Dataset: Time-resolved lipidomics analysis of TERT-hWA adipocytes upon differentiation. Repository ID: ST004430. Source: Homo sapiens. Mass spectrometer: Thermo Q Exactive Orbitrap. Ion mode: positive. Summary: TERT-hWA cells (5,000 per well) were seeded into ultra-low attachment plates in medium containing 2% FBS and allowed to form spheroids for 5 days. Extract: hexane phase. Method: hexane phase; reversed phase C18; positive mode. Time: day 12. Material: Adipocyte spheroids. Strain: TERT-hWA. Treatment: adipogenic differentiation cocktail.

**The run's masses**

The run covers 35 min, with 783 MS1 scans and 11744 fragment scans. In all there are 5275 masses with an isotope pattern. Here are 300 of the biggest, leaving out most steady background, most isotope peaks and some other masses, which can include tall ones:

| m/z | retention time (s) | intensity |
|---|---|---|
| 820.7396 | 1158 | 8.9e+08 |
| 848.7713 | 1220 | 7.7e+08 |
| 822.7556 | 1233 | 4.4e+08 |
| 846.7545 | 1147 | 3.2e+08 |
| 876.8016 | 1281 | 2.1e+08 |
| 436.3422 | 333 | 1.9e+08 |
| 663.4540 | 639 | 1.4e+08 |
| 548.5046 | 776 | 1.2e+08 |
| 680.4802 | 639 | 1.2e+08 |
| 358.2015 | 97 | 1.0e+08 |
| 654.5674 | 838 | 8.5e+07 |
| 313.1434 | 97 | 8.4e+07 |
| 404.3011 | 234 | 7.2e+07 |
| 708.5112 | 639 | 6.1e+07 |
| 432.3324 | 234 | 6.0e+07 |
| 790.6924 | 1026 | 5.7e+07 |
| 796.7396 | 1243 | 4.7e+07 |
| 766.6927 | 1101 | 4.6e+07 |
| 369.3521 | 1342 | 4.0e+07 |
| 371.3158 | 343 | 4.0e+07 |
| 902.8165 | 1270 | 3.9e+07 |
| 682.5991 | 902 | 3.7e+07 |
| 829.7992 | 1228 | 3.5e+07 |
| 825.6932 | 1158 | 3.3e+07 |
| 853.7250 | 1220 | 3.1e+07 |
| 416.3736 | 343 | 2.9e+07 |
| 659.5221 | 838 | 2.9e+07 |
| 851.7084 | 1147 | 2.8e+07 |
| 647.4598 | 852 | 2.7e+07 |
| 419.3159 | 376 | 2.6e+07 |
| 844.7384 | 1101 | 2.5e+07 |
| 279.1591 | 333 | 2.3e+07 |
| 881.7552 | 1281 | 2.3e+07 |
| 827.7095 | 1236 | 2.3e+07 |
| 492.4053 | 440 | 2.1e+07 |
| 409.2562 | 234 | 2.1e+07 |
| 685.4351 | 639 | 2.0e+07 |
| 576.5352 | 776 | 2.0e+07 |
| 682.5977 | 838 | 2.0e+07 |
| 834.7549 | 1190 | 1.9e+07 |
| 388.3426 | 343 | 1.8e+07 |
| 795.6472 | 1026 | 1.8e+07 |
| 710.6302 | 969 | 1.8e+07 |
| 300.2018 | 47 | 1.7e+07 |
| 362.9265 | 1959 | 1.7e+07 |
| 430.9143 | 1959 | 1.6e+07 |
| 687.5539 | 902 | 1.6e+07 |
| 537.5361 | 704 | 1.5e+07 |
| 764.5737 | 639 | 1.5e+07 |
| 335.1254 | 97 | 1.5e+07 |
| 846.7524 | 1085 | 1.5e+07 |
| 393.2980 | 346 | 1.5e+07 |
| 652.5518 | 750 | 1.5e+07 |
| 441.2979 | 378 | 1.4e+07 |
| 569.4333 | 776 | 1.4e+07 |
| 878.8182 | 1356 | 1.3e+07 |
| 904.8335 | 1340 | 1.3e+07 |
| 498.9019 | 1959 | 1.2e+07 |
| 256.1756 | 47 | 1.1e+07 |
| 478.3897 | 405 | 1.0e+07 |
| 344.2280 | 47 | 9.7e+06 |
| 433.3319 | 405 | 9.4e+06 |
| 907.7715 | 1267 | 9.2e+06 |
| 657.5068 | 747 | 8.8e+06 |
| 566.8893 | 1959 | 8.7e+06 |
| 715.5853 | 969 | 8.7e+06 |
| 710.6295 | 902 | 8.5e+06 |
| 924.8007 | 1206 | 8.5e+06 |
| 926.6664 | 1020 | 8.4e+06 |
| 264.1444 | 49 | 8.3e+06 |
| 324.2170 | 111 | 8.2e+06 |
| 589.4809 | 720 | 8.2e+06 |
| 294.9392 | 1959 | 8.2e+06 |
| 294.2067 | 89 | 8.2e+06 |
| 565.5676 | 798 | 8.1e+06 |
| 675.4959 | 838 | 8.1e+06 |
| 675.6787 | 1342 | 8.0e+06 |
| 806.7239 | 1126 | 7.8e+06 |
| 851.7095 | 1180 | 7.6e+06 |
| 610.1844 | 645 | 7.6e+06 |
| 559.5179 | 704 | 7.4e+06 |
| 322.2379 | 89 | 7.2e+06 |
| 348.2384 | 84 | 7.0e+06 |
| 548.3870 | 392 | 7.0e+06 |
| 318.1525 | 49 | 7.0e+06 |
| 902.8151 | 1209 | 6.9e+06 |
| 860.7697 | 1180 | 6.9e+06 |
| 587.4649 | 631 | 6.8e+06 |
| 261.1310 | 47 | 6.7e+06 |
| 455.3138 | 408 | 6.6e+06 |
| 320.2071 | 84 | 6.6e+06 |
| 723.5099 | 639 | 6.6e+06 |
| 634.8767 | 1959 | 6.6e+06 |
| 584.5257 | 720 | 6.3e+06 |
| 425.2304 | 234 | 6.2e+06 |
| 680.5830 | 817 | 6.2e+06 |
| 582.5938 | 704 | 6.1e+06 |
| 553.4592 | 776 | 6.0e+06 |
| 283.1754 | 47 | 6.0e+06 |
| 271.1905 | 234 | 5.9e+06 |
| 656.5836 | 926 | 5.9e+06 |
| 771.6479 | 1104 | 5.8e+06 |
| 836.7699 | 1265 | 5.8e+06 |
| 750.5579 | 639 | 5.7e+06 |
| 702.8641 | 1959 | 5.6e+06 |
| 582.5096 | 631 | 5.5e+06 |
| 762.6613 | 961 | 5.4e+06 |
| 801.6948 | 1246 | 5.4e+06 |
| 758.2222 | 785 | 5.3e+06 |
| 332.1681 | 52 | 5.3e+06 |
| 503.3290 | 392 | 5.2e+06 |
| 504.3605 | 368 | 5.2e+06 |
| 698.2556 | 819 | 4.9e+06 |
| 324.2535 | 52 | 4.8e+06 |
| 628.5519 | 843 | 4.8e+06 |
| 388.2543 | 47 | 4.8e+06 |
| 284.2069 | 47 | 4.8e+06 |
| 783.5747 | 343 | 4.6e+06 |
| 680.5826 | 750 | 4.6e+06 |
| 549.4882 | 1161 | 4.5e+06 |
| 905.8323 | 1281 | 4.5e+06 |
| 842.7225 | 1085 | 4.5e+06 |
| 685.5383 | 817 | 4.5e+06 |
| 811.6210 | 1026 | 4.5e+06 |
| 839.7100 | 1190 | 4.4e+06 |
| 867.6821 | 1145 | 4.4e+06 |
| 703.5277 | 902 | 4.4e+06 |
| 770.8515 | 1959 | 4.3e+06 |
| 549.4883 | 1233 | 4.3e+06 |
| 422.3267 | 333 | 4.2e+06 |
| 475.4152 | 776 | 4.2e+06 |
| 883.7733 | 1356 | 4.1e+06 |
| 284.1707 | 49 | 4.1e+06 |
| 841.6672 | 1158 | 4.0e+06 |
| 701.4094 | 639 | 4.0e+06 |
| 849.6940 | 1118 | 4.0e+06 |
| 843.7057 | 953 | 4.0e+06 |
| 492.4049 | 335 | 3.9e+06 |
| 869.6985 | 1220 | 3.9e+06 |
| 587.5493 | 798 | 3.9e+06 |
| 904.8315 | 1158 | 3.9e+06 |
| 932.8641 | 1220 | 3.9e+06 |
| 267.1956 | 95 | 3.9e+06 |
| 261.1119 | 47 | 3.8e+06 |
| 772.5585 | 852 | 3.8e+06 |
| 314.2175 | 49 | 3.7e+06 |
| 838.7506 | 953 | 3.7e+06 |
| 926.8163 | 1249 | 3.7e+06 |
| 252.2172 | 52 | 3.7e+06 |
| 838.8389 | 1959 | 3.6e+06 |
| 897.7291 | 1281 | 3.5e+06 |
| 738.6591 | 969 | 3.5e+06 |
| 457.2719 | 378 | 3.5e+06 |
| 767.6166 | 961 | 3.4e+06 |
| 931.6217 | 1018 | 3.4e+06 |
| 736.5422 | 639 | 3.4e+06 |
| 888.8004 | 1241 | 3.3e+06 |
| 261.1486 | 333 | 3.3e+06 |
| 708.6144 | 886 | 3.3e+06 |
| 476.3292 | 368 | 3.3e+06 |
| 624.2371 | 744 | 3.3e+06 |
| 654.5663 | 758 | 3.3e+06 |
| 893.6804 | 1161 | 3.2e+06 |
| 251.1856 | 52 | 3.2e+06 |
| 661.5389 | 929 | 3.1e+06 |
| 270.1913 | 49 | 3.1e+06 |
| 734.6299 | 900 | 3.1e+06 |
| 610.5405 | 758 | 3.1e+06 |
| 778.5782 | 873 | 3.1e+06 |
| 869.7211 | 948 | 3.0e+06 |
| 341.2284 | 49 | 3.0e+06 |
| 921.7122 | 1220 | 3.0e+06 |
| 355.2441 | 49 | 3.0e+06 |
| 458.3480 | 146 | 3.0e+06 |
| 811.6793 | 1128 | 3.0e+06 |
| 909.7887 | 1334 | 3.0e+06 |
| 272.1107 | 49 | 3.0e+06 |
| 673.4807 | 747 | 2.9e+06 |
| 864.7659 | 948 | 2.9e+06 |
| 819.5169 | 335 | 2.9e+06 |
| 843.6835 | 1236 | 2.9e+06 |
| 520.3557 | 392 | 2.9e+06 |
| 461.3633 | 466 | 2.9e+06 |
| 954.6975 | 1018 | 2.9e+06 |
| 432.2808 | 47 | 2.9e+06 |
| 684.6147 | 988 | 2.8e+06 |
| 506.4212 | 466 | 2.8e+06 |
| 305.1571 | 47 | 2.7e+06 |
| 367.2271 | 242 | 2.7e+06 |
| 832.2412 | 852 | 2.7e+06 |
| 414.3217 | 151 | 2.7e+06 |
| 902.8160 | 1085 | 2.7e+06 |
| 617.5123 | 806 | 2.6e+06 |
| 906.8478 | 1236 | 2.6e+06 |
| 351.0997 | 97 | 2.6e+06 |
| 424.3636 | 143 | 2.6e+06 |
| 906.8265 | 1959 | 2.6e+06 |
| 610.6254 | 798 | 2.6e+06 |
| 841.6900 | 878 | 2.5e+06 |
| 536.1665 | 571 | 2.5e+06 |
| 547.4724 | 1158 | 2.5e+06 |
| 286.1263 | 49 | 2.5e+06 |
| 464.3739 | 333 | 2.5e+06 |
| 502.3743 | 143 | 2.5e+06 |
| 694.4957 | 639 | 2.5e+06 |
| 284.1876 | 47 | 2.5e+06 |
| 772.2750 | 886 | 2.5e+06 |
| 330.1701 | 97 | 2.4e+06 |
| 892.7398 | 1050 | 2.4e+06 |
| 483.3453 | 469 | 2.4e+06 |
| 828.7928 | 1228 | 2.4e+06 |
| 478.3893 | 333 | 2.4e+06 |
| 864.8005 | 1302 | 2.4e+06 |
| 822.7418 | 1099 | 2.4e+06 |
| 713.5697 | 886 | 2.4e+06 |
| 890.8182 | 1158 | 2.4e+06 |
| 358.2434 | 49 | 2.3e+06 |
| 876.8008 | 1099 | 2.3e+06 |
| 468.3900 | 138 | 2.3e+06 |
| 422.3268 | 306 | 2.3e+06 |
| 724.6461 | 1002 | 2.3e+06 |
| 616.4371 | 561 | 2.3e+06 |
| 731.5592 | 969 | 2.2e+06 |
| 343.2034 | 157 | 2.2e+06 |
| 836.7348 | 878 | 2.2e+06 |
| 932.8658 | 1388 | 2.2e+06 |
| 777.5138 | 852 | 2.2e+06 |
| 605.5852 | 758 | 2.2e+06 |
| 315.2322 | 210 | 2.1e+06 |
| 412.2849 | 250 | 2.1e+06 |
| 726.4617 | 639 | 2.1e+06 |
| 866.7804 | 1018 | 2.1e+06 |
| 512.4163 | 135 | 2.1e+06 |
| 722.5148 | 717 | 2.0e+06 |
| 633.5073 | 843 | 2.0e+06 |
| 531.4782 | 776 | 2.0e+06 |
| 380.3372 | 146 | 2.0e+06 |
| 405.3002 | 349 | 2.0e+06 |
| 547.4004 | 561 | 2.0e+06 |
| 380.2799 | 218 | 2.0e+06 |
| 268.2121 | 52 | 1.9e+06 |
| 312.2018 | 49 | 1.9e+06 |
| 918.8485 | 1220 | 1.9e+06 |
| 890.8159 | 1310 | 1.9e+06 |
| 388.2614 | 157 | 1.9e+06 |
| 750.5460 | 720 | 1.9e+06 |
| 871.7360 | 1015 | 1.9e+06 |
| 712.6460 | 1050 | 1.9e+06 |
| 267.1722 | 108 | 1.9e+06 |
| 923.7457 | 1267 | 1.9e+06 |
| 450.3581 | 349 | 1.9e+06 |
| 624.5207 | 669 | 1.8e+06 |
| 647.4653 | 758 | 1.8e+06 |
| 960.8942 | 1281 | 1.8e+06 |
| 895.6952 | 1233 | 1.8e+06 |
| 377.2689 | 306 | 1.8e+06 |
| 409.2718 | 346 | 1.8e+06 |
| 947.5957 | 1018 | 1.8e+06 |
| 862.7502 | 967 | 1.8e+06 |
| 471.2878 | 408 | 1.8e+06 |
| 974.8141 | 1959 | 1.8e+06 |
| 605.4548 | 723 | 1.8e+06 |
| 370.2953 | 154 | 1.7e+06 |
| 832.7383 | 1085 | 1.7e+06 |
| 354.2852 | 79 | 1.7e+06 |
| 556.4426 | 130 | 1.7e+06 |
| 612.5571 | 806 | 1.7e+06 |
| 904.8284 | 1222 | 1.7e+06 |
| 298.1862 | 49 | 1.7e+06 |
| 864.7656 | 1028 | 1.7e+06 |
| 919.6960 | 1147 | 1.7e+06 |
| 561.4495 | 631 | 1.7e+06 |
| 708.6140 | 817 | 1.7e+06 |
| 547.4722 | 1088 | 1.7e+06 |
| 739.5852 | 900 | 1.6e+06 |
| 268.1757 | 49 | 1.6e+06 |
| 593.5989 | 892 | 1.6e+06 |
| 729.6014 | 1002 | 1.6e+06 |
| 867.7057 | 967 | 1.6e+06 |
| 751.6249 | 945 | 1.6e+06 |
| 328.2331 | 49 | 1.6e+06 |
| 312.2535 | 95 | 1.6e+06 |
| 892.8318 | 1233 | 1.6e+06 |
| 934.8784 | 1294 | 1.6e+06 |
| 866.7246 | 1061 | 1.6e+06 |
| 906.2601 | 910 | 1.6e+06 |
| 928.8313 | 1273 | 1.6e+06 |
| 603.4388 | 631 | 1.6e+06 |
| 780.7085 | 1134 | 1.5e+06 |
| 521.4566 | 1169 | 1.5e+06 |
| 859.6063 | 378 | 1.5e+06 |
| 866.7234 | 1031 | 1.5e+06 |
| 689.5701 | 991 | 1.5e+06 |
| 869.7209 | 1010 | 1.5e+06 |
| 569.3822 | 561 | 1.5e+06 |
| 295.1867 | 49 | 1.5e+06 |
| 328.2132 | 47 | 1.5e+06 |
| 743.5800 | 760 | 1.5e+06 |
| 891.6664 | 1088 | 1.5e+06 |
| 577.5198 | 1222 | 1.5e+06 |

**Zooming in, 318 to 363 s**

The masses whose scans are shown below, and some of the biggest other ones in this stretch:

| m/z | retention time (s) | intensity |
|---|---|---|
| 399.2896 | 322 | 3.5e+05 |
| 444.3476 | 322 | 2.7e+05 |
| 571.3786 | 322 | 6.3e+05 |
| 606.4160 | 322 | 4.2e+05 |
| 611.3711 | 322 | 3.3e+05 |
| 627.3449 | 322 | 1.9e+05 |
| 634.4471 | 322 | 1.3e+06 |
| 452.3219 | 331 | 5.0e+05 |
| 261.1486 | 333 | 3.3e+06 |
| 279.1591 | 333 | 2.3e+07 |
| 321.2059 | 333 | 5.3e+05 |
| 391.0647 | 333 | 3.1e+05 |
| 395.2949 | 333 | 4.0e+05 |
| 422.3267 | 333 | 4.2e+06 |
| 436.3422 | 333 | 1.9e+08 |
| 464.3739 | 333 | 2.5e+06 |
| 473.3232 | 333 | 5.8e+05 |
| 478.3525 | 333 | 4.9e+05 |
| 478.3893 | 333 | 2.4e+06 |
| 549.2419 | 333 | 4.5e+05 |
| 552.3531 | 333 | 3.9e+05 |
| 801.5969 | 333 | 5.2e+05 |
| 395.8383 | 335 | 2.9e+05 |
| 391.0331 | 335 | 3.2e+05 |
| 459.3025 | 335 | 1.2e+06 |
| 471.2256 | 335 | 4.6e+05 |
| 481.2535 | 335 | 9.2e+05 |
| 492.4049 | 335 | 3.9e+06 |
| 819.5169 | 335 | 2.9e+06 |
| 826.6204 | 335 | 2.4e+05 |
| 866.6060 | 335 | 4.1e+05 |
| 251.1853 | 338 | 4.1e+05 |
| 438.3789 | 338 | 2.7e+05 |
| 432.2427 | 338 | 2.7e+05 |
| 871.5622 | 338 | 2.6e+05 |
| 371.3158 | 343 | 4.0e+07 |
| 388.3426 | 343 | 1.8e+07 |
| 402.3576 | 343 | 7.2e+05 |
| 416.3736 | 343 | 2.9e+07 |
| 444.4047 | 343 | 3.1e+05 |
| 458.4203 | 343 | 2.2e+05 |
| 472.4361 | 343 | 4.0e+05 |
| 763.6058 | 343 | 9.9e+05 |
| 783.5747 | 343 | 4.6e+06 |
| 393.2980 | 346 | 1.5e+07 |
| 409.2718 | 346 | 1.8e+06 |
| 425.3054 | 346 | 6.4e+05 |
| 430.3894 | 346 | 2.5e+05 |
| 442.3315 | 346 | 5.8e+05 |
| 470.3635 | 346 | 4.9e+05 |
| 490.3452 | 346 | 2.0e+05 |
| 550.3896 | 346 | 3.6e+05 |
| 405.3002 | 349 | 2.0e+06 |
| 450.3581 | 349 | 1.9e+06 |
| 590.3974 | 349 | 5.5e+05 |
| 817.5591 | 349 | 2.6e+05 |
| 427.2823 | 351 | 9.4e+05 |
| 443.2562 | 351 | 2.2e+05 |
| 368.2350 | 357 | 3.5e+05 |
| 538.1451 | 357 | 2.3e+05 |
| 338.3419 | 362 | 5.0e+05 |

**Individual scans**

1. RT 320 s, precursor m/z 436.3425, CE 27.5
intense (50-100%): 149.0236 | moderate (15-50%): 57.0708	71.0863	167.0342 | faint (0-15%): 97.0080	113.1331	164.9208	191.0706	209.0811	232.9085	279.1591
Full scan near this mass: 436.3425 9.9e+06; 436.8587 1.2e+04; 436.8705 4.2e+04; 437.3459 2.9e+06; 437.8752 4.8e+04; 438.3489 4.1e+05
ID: Ion C26H46NO4+, likely [M+NH4]+ of C26H42O4; structure open.
Assigned peaks:
  57.0708 C4H9+
  71.0863 C5H11+
  149.0236 C8H5O3+
  167.0342 C8H7O4+
  191.0706 C11H11O3+
  209.0811 C11H13O4+
Chance of each structure for C26H42O4 [M+NH4]+:
  Dinonyl phthalate, CCCCCCCCCOC(=O)c1ccccc1C(=O)OCCCCCCCCC (0.11)
  Octyl decyl phthalate, CCCCCCCCCCOC(=O)c1ccccc1C(=O)OCCCCCCCC (0.05)
  1-O-heptyl 2-O-undecyl benzene-1,2-dicarboxylate, CCCCCCCCCCCOC(=O)c1ccccc1C(=O)OCCCCCCC (0.04)
  bis(2-ethylheptyl) benzene-1,2-dicarboxylate, CCCCCC(CC)COC(=O)c1ccccc1C(=O)OCC(CC)CCCCC (0.03)
  other (0.77)

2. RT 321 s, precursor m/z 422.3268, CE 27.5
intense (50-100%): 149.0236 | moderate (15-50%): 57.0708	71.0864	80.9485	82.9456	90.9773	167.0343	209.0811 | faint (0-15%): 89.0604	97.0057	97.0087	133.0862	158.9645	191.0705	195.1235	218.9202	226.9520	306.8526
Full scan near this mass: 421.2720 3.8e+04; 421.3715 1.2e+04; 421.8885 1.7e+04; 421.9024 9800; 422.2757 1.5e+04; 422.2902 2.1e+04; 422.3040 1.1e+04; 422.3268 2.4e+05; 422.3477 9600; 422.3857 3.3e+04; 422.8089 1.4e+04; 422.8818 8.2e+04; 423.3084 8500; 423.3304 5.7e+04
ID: Ion C25H44NO4+, likely [M+NH4]+ of C25H40O4; structure open.
Assigned peaks:
  57.0708 C4H9+
  71.0864 C5H11+
  149.0236 C8H5O3+
  167.0343 C8H7O4+
  191.0705 C11H11O3+
  209.0811 C11H13O4+
Chance of each structure for C25H40O4 [M+NH4]+:
  3-O-nonyl 1-O-octyl benzene-1,3-dicarboxylate, CCCCCCCCCOC(=O)c1cccc(C(=O)OCCCCCCCC)c1 (0.04)
  1-O-propyl 3-O-tetradecyl benzene-1,3-dicarboxylate, CCCCCCCCCCCCCCOC(=O)c1cccc(C(=O)OCCC)c1 (0.04)
  1-O-propyl 4-O-tetradecyl benzene-1,4-dicarboxylate, CCCCCCCCCCCCCCOC(=O)c1ccc(C(=O)OCCC)cc1 (0.04)
  other (0.88)

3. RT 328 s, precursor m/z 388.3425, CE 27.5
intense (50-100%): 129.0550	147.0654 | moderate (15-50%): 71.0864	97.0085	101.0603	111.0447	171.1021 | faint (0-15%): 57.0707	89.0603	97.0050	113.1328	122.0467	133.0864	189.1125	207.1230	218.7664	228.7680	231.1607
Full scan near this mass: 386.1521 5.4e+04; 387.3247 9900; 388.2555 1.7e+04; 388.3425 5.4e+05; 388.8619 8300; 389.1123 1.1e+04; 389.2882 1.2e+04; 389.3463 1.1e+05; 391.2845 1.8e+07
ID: [M+NH4]+ of C22H42O4: Di(2-ethylhexyl) adipate, CCCCC(CC)COC(=O)CCCCC(=O)OCC(CC)CCCC.
Assigned peaks:
  57.0707 C4H9+
  71.0864 C5H11+
  101.0603 C5H9O2+
  111.0447 C6H7O2+
  113.1328 C8H17+
  129.0550 C6H9O3+
  147.0654 C6H11O4+
  171.1021 C9H15O3+
  189.1125 C9H17O4+ loss of C13H29N
  231.1607 C12H23O4+ loss of C10H23N
Chance of each structure for C22H42O4 [M+NH4]+:
  Di(2-ethylhexyl) adipate, CCCCC(CC)COC(=O)CCCCC(=O)OCC(CC)CCCC (0.91)
  other (0.09)

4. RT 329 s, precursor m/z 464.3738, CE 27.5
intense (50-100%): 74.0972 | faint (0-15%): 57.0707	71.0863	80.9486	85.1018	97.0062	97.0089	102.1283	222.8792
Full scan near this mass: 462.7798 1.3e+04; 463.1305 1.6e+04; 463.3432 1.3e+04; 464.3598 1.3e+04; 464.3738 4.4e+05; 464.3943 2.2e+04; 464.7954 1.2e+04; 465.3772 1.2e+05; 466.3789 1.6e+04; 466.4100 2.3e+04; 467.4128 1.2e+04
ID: Best ion formula, uncertain: C28H50NO4+.

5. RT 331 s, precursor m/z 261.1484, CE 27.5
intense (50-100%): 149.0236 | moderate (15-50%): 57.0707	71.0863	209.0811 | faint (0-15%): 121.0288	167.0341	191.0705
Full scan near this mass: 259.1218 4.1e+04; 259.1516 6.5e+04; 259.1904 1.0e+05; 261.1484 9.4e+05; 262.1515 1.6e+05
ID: Ion formula C16H21O3+; adduct and structure open.
Assigned peaks:
  57.0707 C4H9+
  71.0863 C5H11+ loss of C11H10O3
  149.0236 C8H5O3+ loss of C8H16
  191.0705 C11H11O3+ loss of C5H10

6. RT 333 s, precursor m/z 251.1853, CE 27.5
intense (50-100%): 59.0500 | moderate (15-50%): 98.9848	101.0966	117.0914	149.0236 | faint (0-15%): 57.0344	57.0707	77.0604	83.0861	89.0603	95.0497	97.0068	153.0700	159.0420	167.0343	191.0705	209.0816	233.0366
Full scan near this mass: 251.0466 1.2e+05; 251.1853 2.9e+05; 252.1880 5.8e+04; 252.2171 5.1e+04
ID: Ion C12H27O5+, likely [M+H]+ of C12H26O5; structure open.
Assigned peaks:
  57.0344 C3H5O+
  57.0707 C4H9+ loss of C8H18O5
  59.0500 C3H7O+ loss of C9H20O4
  83.0861 C6H11+
  89.0603 C4H9O2+ loss of C8H18O3
  101.0966 C6H13O+ loss of C6H14O4
  117.0914 C6H13O2+ loss of C6H14O3
Chance of each structure for C12H26O5 [M+H]+:
  Tetrapropylene glycol, CC(O)COC(C)COC(C)COC(C)CO (0.31)
  1-[2-[2-(2-hydroxypropoxy)propoxy]propoxy]propan-2-ol, CC(O)COCC(C)OCC(C)OCC(C)O (0.06)
  3-[3-[3-(3-hydroxypropoxy)propoxy]propoxy]propan-1-ol, OCCCOCCCOCCCOCCCO (0.05)
  CC(O)COC(C)COCC(C)OCC(C)O (0.03)
  other (0.55)

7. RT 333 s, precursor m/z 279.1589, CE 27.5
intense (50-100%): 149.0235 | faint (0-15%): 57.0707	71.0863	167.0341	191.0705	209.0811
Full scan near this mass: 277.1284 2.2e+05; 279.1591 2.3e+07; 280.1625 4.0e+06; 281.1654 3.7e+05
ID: Ion C16H23O4+, likely [M+H]+ of C16H22O4; structure open. Likely class: Benzene and substituted derivatives.
Assigned peaks:
  57.0707 C4H9+
  71.0863 C5H11+
  149.0235 C8H5O3+ loss of C8H18O
  167.0341 C8H7O4+ loss of C8H16
  191.0705 C11H11O3+ loss of C5H12O
  209.0811 C11H13O4+ loss of C5H10
Chance of each structure for C16H22O4 [M+H]+:
  2-O-pentan-2-yl 1-O-propyl benzene-1,2-dicarboxylate, CCCOC(=O)c1ccccc1C(=O)OC(C)CCC (0.06)
  Dibutyl phthalate, CCCCOC(=O)c1ccccc1C(=O)OCCCC (0.04)
  Diisobutyl phthalate, CC(C)COC(=O)c1ccccc1C(=O)OCC(C)C (0.03)
  other (0.87)

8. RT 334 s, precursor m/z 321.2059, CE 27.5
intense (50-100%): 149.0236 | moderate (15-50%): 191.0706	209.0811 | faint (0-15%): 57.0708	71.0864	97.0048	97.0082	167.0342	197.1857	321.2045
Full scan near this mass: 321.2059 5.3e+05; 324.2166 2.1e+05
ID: Ion C19H29O4+, likely [M+H]+ of C19H28O4; structure open.
Assigned peaks:
  57.0708 C4H9+
  71.0864 C5H11+
  149.0236 C8H5O3+ loss of C11H24O
  167.0342 C8H7O4+ loss of C11H22
  191.0706 C11H11O3+ loss of C8H18O
  209.0811 C11H13O4+ loss of C8H16
  321.2045 precursor
Chance of each structure for C19H28O4 [M+H]+:
  CCCCCCC(C)OC(=O)c1ccccc1C(=O)OCCC (in silico) (0.14)
  Phthalic acid, octyl propyl ester, CCCCCCCCOC(=O)c1ccccc1C(=O)OCCC (0.09)
  2-undecoxycarbonylbenzoic acid, CCCCCCCCCCCOC(=O)c1ccccc1C(=O)O (0.06)
  2-O-(2-ethylhexyl) 1-O-propyl benzene-1,2-dicarboxylate, CCCCC(CC)COC(=O)c1ccccc1C(=O)OCCC (0.03)
  CCCCCC(CC)OC(=O)c1ccccc1C(=O)OCCC (in silico) (0.03)
  other (0.65)

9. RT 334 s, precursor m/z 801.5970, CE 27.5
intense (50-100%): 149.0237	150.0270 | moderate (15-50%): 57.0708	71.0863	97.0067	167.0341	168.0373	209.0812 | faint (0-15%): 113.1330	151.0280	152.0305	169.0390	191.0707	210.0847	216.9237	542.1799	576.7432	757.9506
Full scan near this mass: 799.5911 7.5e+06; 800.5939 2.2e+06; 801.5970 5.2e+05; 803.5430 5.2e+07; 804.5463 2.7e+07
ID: Fragments with one fitting formula: 113.1330 C8H17+, 71.0863 C5H11+, 57.0708 C4H9+.

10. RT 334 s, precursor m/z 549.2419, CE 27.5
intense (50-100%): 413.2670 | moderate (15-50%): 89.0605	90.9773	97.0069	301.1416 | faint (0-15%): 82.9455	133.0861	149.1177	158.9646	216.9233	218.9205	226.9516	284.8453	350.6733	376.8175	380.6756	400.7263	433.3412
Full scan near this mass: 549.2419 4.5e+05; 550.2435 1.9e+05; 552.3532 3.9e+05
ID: Fragments with one fitting formula: 149.1177 C7H17O3+, 89.0605 C4H9O2+. Commonly read as 89.0605 (polyethylene glycol unit), though other structures fit.

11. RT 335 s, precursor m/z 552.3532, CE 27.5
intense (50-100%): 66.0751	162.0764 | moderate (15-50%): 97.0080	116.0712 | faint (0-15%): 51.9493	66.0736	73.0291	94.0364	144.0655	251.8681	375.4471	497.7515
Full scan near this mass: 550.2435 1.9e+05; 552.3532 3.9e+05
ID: Fragments with one fitting formula: 144.0655 C6H10NO3+, 116.0712 C5H10NO2+, 73.0291 C3H5O2+.

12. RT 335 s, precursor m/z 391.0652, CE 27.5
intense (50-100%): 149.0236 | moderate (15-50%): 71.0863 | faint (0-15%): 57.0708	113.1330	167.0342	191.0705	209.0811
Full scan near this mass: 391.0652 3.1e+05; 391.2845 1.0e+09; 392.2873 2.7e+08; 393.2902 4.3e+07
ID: Candidate ion formulas, none certain: C12H16N4O9P+, score 0.60; C18H15O10+, score 0.30. If right, neutral C12H15N4O9P, [M+H]+. Assuming C12H16N4O9P+: peaks explained: 71.0863 C5H11+, 57.0708 C4H9+. The spectrum may be mixed.

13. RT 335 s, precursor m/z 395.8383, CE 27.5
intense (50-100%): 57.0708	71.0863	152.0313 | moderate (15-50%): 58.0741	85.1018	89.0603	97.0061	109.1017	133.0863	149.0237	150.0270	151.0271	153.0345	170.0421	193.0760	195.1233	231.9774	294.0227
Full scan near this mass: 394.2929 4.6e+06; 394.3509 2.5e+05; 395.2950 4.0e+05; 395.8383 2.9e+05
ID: Fragments with one fitting formula: 109.1017 C8H13+, 89.0603 C4H9O2+, 85.1018 C6H13+, 71.0863 C5H11+, 57.0708 C4H9+. Commonly read as 89.0603 (polyethylene glycol unit), though other structures fit.

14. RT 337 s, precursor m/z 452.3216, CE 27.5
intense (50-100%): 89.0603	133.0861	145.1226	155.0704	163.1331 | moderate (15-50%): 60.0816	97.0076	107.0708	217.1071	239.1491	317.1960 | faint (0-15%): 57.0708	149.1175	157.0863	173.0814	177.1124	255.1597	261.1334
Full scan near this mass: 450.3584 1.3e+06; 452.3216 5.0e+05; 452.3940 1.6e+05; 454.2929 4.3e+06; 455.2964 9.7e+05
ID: Ion formula C22H46NO8+; adduct and structure open.
Assigned peaks:
  57.0708 C4H9+
  89.0603 C4H9O2+
  107.0708 C4H11O3+
  133.0861 C6H13O3+
  145.1226 C8H17O2+
  149.1175 C7H17O3+
  155.0704 C8H11O3+
  157.0863 C8H13O3+
  163.1331 C8H19O3+
  173.0814 C8H13O4+
  177.1124 C8H17O4+
  217.1071 C10H17O5+
  239.1491 C10H23O6+

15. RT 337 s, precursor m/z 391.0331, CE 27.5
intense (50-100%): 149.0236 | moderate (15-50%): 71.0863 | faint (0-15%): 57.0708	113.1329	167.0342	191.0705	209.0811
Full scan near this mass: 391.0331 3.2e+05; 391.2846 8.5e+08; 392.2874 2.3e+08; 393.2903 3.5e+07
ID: Fragments with one fitting formula: 71.0863 C5H11+, 57.0708 C4H9+. Candidate ion formulas, none certain: C14H15O11S+, score 0.19. The spectrum may be mixed.

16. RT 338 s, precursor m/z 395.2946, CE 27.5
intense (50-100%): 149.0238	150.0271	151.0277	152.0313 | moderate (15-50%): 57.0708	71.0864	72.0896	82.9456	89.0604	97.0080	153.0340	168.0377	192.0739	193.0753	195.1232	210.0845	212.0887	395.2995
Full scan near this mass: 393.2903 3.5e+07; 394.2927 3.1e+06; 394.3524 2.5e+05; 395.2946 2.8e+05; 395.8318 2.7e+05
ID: Fragments with one fitting formula: 89.0604 C4H9O2+, 71.0864 C5H11+, 57.0708 C4H9+. Commonly read as 89.0604 (polyethylene glycol unit), though other structures fit.

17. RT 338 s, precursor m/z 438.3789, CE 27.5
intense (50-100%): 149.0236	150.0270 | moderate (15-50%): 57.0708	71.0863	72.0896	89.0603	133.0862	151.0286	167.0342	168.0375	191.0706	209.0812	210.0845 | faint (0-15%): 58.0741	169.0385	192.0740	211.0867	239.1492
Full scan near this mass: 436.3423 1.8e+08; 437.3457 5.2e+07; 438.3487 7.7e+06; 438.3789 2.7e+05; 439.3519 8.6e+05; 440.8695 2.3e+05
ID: Fragments with one fitting formula: 89.0603 C4H9O2+, 71.0863 C5H11+, 57.0708 C4H9+. Commonly read as 89.0603 (polyethylene glycol unit), though other structures fit. The spectrum may be mixed.

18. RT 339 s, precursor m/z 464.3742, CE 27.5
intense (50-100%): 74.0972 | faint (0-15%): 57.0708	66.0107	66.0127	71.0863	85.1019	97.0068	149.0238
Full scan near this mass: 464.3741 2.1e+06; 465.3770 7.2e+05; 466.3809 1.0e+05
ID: Best ion formula, uncertain: C28H50NO4+.
Assigned peaks:
  74.0972 C4H12N+

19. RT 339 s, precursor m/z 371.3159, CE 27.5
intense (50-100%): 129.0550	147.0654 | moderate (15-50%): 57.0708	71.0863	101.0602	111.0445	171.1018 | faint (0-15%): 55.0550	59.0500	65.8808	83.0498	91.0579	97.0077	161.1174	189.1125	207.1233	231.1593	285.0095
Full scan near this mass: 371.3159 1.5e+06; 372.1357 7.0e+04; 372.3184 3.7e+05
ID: Comes out with scan 3, and together they fit one molecule, C22H42O4, as [M+NH4]+ there and [M+H]+ here. Tentative: Di(2-ethylhexyl) adipate (C22H42O4, [M+H]+), CCCCC(CC)COC(=O)CCCCC(=O)OCC(CC)CCCC, or a close isomer.
Assigned peaks:
  55.0550 C4H7+
  57.0708 C4H9+
  71.0863 C5H11+
  101.0602 C5H9O2+
  111.0445 C6H7O2+
  129.0550 C6H9O3+
  147.0654 C6H11O4+

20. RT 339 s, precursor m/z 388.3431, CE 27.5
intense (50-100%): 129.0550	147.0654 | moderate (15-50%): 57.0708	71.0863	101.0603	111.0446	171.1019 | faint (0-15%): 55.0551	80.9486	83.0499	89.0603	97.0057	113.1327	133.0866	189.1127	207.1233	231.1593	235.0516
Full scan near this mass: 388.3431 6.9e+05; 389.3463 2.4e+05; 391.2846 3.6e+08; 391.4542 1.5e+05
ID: Ion formula C22H46NO4+; adduct and structure open.
Assigned peaks:
  57.0708 C4H9+
  71.0863 C5H11+
  101.0603 C5H9O2+
  111.0446 C6H7O2+
  129.0550 C6H9O3+
  147.0654 C6H11O4+
  171.1019 C9H15O3+
  189.1127 C9H17O4+ loss of C13H29N
  231.1593 C12H23O4+ loss of C10H23N

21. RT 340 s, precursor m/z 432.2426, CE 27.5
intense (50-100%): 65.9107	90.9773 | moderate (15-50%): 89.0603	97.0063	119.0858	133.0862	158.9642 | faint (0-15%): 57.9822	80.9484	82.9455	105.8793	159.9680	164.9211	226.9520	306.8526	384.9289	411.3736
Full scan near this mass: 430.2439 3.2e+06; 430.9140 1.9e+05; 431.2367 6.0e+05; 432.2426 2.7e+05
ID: Fragments with one fitting formula: 119.0858 C9H11+, 89.0603 C4H9O2+. Commonly read as 89.0603 (polyethylene glycol unit), though other structures fit.

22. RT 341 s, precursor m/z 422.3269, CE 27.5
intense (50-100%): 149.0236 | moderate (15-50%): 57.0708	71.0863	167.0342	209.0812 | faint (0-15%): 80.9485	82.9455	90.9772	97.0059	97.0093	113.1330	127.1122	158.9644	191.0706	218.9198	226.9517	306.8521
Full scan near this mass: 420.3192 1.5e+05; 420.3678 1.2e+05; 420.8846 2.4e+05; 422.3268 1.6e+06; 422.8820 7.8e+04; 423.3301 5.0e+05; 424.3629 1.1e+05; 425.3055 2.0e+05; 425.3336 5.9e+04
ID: Ion C25H44NO4+, likely [M+NH4]+ of C25H40O4; structure open. Likely class: Benzene and substituted derivatives.
Assigned peaks:
  57.0708 C4H9+
  71.0863 C5H11+
  149.0236 C8H5O3+
  167.0342 C8H7O4+
  191.0706 C11H11O3+
  209.0812 C11H13O4+
Chance of each structure for C25H40O4 [M+NH4]+:
  1-O-propyl 4-O-tetradecyl benzene-1,4-dicarboxylate, CCCCCCCCCCCCCCOC(=O)c1ccc(C(=O)OCCC)cc1 (0.19)
  other (0.81)

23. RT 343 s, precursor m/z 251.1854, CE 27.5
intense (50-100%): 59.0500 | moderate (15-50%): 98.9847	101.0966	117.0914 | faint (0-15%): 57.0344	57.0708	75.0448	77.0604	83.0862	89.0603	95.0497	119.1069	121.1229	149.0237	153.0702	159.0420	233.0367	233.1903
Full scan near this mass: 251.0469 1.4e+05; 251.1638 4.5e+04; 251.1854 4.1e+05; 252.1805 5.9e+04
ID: Ion C12H27O5+, likely [M+H]+ of C12H26O5; structure open. Likely class: Organooxygen compounds.
Assigned peaks:
  57.0344 C3H5O+
  59.0500 C3H7O+ loss of C9H20O4
  75.0448 C3H7O2+ loss of C9H20O3
  83.0862 C6H11+
  89.0603 C4H9O2+ loss of C8H18O3
  95.0497 C6H7O+
  101.0966 C6H13O+ loss of C6H14O4
  117.0914 C6H13O2+ loss of C6H14O3
  119.1069 C6H15O2+ loss of C6H12O3
Chance of each structure for C12H26O5 [M+H]+:
  Tetrapropylene glycol, CC(O)COC(C)COC(C)COC(C)CO (0.31)
  1-[2-[2-(2-hydroxypropoxy)propoxy]propoxy]propan-2-ol, CC(O)COCC(C)OCC(C)OCC(C)O (0.06)
  3-[3-[3-(3-hydroxypropoxy)propoxy]propoxy]propan-1-ol, OCCCOCCCOCCCOCCCO (0.05)
  CC(O)COC(C)COCC(C)OCC(C)O (0.03)
  other (0.55)

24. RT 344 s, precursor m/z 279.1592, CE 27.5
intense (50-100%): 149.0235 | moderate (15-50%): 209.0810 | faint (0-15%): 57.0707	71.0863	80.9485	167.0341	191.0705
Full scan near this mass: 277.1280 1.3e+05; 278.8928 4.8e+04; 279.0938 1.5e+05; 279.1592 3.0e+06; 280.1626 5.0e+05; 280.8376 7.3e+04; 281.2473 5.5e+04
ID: Ion C16H23O4+, likely [M+H]+ of C16H22O4; structure open. Likely class: Benzene and substituted derivatives.
Assigned peaks:
  57.0707 C4H9+
  71.0863 C5H11+
  149.0235 C8H5O3+ loss of C8H18O
  167.0341 C8H7O4+ loss of C8H16
  191.0705 C11H11O3+ loss of C5H12O
  209.0810 C11H13O4+ loss of C5H10
Chance of each structure for C16H22O4 [M+H]+:
  2-O-pentan-2-yl 1-O-propyl benzene-1,2-dicarboxylate, CCCOC(=O)c1ccccc1C(=O)OC(C)CCC (0.06)
  Dibutyl phthalate, CCCCOC(=O)c1ccccc1C(=O)OCCCC (0.04)
  Diisobutyl phthalate, CC(C)COC(=O)c1ccccc1C(=O)OCC(C)C (0.03)
  other (0.87)

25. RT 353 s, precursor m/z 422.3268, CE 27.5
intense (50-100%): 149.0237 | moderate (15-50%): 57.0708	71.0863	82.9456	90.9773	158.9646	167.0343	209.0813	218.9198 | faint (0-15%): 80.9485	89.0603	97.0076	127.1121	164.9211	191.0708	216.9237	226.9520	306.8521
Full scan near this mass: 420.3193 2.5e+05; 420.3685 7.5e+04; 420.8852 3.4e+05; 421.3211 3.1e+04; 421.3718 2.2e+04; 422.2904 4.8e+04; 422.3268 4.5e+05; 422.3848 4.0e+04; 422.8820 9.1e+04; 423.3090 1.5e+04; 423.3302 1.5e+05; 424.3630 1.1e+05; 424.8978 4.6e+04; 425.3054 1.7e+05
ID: Ion C25H44NO4+, likely [M+NH4]+ of C25H40O4; structure open.
Assigned peaks:
  57.0708 C4H9+
  71.0863 C5H11+
  127.1121 C8H15O+
  149.0237 C8H5O3+
  167.0343 C8H7O4+
  191.0708 C11H11O3+
  209.0813 C11H13O4+
Chance of each structure for C25H40O4 [M+NH4]+:
  1-O-propyl 4-O-tetradecyl benzene-1,4-dicarboxylate, CCCCCCCCCCCCCCOC(=O)c1ccc(C(=O)OCCC)cc1 (0.19)
  other (0.81)

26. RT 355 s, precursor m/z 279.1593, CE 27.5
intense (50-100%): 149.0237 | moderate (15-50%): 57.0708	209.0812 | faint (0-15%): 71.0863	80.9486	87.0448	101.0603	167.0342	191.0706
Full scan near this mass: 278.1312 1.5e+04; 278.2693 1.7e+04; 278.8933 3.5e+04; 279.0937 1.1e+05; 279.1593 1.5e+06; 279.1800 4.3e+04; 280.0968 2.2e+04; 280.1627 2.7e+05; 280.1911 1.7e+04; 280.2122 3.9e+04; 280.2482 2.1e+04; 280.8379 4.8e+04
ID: Ion C16H23O4+, likely [M+H]+ of C16H22O4; structure open.
Assigned peaks:
  57.0708 C4H9+
  71.0863 C5H11+
  149.0237 C8H5O3+ loss of C8H18O
  167.0342 C8H7O4+ loss of C8H16
  191.0706 C11H11O3+ loss of C5H12O
  209.0812 C11H13O4+ loss of C5H10
Chance of each structure for C16H22O4 [M+H]+:
  2-O-pentan-2-yl 1-O-propyl benzene-1,2-dicarboxylate, CCCOC(=O)c1ccccc1C(=O)OC(C)CCC (0.06)
  Dibutyl phthalate, CCCCOC(=O)c1ccccc1C(=O)OCCCC (0.04)
  Diisobutyl phthalate, CC(C)COC(=O)c1ccccc1C(=O)OCC(C)C (0.03)
  other (0.87)

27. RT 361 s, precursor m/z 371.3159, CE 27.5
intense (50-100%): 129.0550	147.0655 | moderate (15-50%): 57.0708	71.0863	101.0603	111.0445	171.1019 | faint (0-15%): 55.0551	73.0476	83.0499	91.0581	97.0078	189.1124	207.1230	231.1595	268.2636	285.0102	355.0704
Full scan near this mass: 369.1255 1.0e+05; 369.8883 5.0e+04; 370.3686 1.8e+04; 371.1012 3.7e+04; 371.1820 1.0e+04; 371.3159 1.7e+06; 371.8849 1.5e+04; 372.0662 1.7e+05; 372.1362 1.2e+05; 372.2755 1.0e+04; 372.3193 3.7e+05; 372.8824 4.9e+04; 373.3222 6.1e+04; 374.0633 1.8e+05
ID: This mass peaks at the same time as that of scan 3, and together they fit one molecule, C22H42O4, as [M+NH4]+ there and [M+H]+ here. Formula C22H42O4, ion [M+H]+. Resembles Di(2-ethylhexyl) adipate (CCCCC(CC)COC(=O)CCCCC(=O)OCC(CC)CCCC) but not peak for peak; possibly an isomer.
Assigned peaks:
  55.0551 C4H7+
  57.0708 C4H9+
  71.0863 C5H11+
  101.0603 C5H9O2+
  111.0445 C6H7O2+
  129.0550 C6H9O3+
  147.0655 C6H11O4+

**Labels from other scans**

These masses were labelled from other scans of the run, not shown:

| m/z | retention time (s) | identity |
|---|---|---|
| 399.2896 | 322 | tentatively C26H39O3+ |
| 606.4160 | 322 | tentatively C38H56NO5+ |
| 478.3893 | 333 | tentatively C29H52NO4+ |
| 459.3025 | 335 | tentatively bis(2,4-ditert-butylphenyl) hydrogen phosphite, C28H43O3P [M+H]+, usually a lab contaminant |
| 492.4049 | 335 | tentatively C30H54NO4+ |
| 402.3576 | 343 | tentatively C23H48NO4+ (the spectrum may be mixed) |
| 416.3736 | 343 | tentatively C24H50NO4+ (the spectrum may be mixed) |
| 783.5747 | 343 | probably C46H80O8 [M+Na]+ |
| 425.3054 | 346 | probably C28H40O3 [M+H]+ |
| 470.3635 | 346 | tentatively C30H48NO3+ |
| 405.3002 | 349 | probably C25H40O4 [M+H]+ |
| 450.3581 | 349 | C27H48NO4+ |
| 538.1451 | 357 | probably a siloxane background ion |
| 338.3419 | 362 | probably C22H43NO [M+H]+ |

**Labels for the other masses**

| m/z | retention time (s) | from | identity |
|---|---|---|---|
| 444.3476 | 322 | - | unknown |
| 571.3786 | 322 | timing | probably [M+H-H2O]+ of the molecule that gives 606.4160 (tentatively C38H52O5) |
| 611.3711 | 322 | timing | probably [M+Na]+ of the molecule that gives 606.4160 (tentatively C38H52O5) |
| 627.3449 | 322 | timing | probably [M+K]+ of the molecule that gives 606.4160 (tentatively C38H52O5) |
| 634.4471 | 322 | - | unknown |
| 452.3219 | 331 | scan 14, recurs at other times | C22H46NO8+ (perhaps background, or a peak's tail) |
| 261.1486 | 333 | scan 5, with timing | probably [M+H-H2O]+ of the molecule that gives 279.1591 (C16H22O4) |
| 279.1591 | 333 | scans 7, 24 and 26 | probably C16H22O4 [M+H]+ |
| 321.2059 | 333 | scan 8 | probably C19H28O4 [M+H]+ |
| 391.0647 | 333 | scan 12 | unknown |
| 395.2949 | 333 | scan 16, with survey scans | probably an isotope peak of 391.2845 |
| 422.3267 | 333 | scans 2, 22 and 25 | probably C25H40O4 [M+NH4]+ |
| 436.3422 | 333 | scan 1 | probably C26H42O4 [M+NH4]+ |
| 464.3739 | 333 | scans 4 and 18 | tentatively C28H50NO4+ |
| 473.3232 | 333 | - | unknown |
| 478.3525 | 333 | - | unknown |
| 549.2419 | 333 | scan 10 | unknown |
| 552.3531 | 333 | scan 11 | unknown |
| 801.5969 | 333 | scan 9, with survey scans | probably an isotope peak of 798.5878 |
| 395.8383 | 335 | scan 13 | unknown |
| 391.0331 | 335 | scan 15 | unknown |
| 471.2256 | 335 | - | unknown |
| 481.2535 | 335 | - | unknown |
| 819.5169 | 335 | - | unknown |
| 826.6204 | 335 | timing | probably [2M+NH4]+ of the molecule that gives 422.3267 (C25H40O4) |
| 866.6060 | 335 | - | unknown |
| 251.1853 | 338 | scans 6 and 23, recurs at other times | probably C12H26O5 [M+H]+ (perhaps background, or a peak's tail) |
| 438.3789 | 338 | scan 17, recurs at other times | unknown (perhaps background, or a peak's tail) |
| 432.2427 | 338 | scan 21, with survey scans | probably an isotope peak of 429.2404 |
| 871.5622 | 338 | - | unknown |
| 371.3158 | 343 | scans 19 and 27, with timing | probably [M+H]+ of the molecule that gives 388.3426 (Di(2-ethylhexyl) adipate), usually a lab contaminant |
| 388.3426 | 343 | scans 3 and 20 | Di(2-ethylhexyl) adipate, C22H42O4 [M+NH4]+, usually a lab contaminant |
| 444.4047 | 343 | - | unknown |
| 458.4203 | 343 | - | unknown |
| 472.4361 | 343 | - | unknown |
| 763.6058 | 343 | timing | probably [2M+Na]+ of the molecule that gives 388.3426 (Di(2-ethylhexyl) adipate), usually a lab contaminant |
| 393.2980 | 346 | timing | probably [M+Na]+ of the molecule that gives 388.3426 (Di(2-ethylhexyl) adipate), usually a lab contaminant |
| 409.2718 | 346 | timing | probably [M+K]+ of the molecule that gives 388.3426 (Di(2-ethylhexyl) adipate), usually a lab contaminant |
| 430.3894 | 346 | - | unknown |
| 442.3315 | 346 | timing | probably [M+NH4]+ of the molecule that gives 425.3054 (C28H40O3) |
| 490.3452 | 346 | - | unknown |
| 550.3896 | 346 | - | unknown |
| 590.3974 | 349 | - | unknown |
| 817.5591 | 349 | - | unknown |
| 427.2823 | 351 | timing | probably [M+Na]+ of the molecule that gives 405.3002 (C25H40O4) |
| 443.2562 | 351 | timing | probably [M+K]+ of the molecule that gives 405.3002 (C25H40O4) |
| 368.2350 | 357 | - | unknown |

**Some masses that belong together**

- At 322 s, 4 masses probably come from one molecule, C38H52O5: 606.4160 [M+NH4]+, 611.3711 [M+Na]+, 627.3449 [M+K]+ and 571.3786 [M+H-H2O]+.
- At 333 s, 2 masses probably come from one molecule, C16H22O4: 279.1591 [M+H]+ and 261.1486 [M+H-H2O]+.
- At 333 s, 2 masses probably come from one molecule, C25H40O4: 422.3267 [M+NH4]+ and 826.6204 [2M+NH4]+.
- At 343 s, 5 masses probably come from one molecule, Di(2-ethylhexyl) adipate (C22H42O4), usually a lab contaminant: 388.3426 [M+NH4]+, 371.3158 [M+H]+, 393.2980 [M+Na]+, 409.2718 [M+K]+ and 763.6058 [2M+Na]+.
- At 346 s, 2 masses probably come from one molecule, C28H40O3: 425.3054 [M+H]+ and 442.3315 [M+NH4]+.
- At 349 s, 3 masses probably come from one molecule, C25H40O4: 405.3002 [M+H]+, 427.2823 [M+Na]+ and 443.2562 [M+K]+.